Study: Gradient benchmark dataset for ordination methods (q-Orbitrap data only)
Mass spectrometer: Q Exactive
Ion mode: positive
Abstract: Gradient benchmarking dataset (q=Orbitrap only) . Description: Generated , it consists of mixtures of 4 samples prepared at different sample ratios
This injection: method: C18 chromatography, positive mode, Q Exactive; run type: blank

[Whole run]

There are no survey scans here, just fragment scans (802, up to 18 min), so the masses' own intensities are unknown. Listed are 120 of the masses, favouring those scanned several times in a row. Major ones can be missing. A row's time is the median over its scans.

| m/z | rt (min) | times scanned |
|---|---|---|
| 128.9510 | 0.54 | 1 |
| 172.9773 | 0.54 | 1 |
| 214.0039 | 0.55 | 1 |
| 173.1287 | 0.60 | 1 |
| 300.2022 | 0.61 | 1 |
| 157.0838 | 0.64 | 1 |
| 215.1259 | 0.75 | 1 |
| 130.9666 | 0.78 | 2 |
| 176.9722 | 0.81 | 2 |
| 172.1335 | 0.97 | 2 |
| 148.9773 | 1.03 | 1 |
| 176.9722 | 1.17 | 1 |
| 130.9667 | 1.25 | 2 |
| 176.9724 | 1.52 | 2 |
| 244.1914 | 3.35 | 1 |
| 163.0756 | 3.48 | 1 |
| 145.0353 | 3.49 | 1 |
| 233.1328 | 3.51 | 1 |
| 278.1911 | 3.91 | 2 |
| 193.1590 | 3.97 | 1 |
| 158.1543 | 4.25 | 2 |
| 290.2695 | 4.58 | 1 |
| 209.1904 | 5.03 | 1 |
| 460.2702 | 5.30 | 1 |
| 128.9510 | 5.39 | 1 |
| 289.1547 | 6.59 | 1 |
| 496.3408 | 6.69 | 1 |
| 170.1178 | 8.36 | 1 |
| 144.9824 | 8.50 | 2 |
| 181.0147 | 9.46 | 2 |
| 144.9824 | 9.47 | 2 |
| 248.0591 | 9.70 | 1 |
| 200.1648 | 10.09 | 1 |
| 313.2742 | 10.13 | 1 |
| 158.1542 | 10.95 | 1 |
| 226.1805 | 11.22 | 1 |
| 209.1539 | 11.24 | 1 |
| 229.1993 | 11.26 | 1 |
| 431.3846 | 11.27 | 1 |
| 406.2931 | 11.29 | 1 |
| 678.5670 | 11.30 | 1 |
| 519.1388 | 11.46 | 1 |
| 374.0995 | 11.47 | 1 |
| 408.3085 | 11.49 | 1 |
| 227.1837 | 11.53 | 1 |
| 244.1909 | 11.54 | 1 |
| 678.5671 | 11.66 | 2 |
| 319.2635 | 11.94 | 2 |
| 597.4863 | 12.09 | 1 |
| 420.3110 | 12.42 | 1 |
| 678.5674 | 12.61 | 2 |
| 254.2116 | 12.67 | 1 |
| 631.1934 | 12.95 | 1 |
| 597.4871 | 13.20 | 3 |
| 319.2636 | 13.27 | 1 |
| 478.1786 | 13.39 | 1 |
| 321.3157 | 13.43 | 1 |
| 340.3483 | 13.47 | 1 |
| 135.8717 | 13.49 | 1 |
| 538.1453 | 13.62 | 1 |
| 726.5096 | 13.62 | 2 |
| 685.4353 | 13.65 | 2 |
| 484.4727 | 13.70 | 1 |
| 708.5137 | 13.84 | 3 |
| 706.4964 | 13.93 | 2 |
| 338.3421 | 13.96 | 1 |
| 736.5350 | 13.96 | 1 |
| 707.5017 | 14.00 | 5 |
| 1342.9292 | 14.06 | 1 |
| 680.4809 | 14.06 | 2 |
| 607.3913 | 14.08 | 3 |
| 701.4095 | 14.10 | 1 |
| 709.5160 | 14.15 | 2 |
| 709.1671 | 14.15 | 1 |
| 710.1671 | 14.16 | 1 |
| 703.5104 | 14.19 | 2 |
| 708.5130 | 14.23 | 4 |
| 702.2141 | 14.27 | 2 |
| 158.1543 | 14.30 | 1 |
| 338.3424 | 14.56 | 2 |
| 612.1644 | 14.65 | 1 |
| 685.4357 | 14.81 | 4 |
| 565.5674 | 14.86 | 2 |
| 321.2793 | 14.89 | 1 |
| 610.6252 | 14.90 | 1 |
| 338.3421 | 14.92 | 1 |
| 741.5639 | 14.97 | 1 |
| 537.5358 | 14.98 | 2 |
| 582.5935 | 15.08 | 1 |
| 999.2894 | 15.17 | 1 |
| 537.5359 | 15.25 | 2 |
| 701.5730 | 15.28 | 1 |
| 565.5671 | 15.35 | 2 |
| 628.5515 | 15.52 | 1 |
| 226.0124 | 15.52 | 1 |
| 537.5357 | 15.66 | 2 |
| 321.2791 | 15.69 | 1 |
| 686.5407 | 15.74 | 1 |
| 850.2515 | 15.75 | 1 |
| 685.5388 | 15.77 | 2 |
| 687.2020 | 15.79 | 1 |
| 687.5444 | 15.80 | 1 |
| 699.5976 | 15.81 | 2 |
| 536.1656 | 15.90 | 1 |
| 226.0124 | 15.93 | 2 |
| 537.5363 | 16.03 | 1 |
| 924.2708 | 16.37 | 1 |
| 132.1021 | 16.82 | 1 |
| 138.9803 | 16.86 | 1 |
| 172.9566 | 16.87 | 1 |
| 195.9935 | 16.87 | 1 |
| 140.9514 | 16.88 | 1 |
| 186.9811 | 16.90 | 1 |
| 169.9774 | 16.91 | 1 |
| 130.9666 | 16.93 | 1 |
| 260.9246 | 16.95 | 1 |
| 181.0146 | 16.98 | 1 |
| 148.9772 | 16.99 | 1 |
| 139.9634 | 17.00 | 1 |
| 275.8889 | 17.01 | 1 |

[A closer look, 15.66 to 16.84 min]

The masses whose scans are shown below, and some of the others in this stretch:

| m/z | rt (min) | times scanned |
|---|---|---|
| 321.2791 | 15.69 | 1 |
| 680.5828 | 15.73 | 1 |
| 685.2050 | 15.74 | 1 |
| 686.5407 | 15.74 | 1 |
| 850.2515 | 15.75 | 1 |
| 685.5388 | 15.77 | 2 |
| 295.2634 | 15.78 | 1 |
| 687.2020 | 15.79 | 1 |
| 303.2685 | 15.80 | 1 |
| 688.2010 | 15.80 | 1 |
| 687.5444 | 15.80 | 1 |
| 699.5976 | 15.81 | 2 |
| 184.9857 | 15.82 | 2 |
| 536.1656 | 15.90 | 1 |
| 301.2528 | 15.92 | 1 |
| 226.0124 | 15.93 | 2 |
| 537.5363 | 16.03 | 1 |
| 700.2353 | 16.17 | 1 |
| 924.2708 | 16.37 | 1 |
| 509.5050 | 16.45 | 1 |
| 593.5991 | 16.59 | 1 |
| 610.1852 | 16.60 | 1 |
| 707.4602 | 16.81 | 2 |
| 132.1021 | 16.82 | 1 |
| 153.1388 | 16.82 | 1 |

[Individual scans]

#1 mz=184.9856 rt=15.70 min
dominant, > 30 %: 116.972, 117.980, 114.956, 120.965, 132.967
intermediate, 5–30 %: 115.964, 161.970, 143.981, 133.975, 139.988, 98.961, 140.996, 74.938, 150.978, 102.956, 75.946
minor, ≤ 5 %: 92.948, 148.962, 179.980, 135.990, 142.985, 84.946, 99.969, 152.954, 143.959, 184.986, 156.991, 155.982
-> Reads as inorganic or metal-containing ion. Estimated probability 0.80.

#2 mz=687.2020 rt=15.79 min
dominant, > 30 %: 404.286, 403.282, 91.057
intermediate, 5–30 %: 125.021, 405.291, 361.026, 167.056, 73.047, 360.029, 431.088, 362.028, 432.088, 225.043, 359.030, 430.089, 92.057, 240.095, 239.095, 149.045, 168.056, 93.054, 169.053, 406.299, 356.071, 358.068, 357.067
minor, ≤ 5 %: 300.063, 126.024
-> Low-mass fragments fit 168.056 C10H6N3+, 167.056 C6H7N4O2+.

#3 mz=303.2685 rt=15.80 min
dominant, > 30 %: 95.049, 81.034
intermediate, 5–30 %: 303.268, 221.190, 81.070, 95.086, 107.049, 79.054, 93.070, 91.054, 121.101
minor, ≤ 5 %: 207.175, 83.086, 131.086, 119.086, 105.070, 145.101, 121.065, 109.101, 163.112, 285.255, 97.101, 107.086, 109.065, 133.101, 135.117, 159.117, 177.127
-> Ion formula C21H35O+; adduct and structure open. Estimated probability 0.99.
Peak formulas, by exact mass: 79.054 = C6H7+ | 81.034 = C5H5O+ | 81.070 = C6H9+ | 83.086 = C6H11+ | 91.054 = C7H7+ | 93.070 = C7H9+ | 95.049 = C6H7O+ | 95.086 = C7H11+ | 107.049 = C7H7O+ | 119.086 = C9H11+ | 121.101 = C9H13+ | 131.086 = C10H11+ | 207.175 = C14H23O+ | 221.190 = C15H25O+ | 303.268 = precursor

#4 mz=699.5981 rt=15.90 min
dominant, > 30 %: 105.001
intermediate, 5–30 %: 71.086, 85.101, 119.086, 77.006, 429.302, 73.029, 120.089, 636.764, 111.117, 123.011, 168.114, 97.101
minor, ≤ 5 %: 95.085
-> Ion formula probably C42H83O5S+. Estimated probability 0.52.
Peak formulas, by exact mass: 71.086 = C5H11+ | 73.029 = C3H5O2+ | 77.006 = C2H5OS+ | 85.101 = C6H13+ | 95.085 = C7H11+ | 97.101 = C7H13+ | 105.001 = C3H5O2S+ | 111.117 = C8H15+ | 119.086 = C9H11+ | 123.011 = C3H7O3S+
Ranked candidates for C42H82O5S [M+H]+: 15% octadecyl 3-(3-octadecoxy-3-oxopropyl)sulfinylpropanoate, CCCCCCCCCCCCCCCCCCOC(=O)CCS(=O)CCC(=O)OCCCCCCCCCCCCCCCCCC | 5% CCCCCCCCCCCCCCCCCCOC(=O)CCSCCC(=O)OCCCCCCCCCCCCCCCCCCO (in silico) | 80% not listed

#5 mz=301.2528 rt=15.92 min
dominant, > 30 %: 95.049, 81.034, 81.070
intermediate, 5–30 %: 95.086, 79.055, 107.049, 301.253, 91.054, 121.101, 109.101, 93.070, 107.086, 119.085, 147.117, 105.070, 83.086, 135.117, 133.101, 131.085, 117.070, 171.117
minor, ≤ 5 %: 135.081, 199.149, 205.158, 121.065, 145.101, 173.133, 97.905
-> Ion formula C21H33O+; adduct and structure open. Estimated probability 0.99.
Peak formulas, by exact mass: 79.055 = C6H7+ | 81.034 = C5H5O+ | 81.070 = C6H9+ | 83.086 = C6H11+ | 91.054 = C7H7+ | 93.070 = C7H9+ | 95.049 = C6H7O+ | 95.086 = C7H11+ | 105.070 = C8H9+ | 107.049 = C7H7O+ | 107.086 = C8H11+ | 109.101 = C8H13+ | 117.070 = C9H9+ | 119.085 = C9H11+ | 121.065 = C8H9O+ | 121.101 = C9H13+ | 131.085 = C10H11+ | 133.101 = C10H13+ | 135.081 = C9H11O+ | 135.117 = C10H15+ | 145.101 = C11H13+ | 147.117 = C11H15+ | 171.117 = C13H15+ | 173.133 = C13H17+ | 199.149 = C15H19+ | 205.158 = C14H21O+ | 301.253 = precursor
Ranked candidates: 44% 2-[(1E,8Z,11Z)-heptadeca-1,8,11-trienyl]furan, CCCCCC=CCC=CCCCCCC=Cc1ccco1 as [M+H]+ | 9% 1,4-Epoxy-16-hydroxyheneicos-1,3,12,14-tetraene, CCCCCC(O)C=CC=CCCCCCCCc1ccco1 as [M+H-H2O]+ | 47% not listed

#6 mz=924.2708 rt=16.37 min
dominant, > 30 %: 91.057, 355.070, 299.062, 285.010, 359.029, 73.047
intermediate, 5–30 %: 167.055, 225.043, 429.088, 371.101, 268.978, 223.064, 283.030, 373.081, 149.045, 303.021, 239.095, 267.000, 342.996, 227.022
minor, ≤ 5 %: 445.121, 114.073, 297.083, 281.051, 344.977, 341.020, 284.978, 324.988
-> Reads as siloxane background ion. Estimated probability 0.95.

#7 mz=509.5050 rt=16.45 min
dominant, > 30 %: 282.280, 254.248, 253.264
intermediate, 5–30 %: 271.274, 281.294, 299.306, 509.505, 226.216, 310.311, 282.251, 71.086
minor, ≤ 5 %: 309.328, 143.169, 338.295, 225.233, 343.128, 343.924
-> C32H65N2O2+; most likely C32H64N2O2 as [M+H]+. No structure assigned. Estimated probability 0.93. Class: Fatty Acyls.
Peak formulas, by exact mass: 71.086 = C5H11+ | 225.233 = C14H29N2+ | 226.216 = C14H28NO+ | 253.264 = C16H33N2+ | 254.248 = C16H32NO+ | 271.274 = C16H35N2O+ | 282.280 = C18H36NO+ | 299.306 = C18H39N2O+ | 310.311 = C20H40NO+ | 509.505 = precursor
Ranked candidates for C32H64N2O2 [M+H]+: 50% N-[2-(tetradecanoylamino)ethyl]hexadecanamide, CCCCCCCCCCCCCCCC(=O)NCCNC(=O)CCCCCCCCCCCCC | 50% not listed

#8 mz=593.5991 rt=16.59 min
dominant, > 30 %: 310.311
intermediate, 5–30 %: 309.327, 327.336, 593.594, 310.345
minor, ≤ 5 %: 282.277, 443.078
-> Tentatively CCCCCCCCCCCCCCCCCC(=O)NCCNC(=O)CCCCCCCCCCCCCCCCC or a related isomer (C38H76N2O2, [M+H]+). Estimated probability 0.52. Class: Fatty Acyls.
Peak formulas, by exact mass: 309.327 = C20H41N2+ | 310.311 = C20H40NO+ | 327.336 = C20H43N2O+ | 593.594 = precursor
Ranked candidates for C38H76N2O2 [M+H]+: 44% CCCCCCCCCCCCCCCCCC(=O)NCCNC(=O)CCCCCCCCCCCCCCCCC | 56% not listed

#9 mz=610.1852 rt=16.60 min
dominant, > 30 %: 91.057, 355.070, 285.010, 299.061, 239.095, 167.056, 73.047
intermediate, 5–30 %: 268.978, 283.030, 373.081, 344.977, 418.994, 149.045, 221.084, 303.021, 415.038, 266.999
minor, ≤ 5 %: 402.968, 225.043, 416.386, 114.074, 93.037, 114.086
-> Reads as siloxane background ion. Estimated probability 0.95.

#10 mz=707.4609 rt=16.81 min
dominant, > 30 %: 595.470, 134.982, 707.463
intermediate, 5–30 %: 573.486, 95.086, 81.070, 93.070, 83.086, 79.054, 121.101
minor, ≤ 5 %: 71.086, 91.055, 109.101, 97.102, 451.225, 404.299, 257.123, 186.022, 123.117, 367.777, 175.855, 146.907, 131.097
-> C38H69NaO8P+; most likely C38H69O8P as [M+Na]+. No structure assigned. Estimated probability 0.92. Class: Glycerophospholipids.
Peak formulas, by exact mass: 71.086 = C5H11+ | 79.054 = C6H7+ | 81.070 = C6H9+ | 83.086 = C6H11+ | 93.070 = C7H9+ | 95.086 = C7H11+ | 121.101 = C9H13+ | 134.982 = CH5NaO4P+ | 573.486 = C35H66NaO4+ | 707.463 = precursor

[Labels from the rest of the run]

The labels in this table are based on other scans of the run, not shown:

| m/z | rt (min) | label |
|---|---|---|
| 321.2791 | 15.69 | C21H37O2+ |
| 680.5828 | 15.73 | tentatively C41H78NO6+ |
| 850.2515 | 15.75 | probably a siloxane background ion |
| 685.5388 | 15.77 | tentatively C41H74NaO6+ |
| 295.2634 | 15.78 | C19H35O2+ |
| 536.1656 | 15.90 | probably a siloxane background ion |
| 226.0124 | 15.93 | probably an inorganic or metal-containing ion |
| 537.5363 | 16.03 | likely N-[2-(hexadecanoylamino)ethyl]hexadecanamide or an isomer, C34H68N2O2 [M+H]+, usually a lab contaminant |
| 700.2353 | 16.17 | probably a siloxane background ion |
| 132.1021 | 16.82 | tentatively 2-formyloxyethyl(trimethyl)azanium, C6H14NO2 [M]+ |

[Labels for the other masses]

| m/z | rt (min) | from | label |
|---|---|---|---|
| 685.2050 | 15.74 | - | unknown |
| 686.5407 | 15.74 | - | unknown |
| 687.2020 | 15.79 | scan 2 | unknown |
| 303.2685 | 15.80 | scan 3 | C21H35O+ |
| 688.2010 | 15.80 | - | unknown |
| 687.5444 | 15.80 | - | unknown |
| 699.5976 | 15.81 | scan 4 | tentatively C42H83O5S+ |
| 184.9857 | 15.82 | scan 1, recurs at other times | probably an inorganic or metal-containing ion (perhaps background, or a peak's tail) |
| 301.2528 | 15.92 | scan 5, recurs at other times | C21H33O+ (perhaps background, or a peak's tail) |
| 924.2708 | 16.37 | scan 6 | probably a siloxane background ion |
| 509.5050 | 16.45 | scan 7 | probably C32H64N2O2 [M+H]+ |
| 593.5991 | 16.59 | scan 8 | tentatively CCCCCCCCCCCCCCCCCC(=O)NCCNC(=O)CCCCCCCCCCCCCCCCC or an isomer, C38H76N2O2 [M+H]+, usually a lab contaminant |
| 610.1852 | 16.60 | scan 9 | probably a siloxane background ion |
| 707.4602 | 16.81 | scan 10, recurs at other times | probably C38H69O8P [M+Na]+ (perhaps background, or a peak's tail) |
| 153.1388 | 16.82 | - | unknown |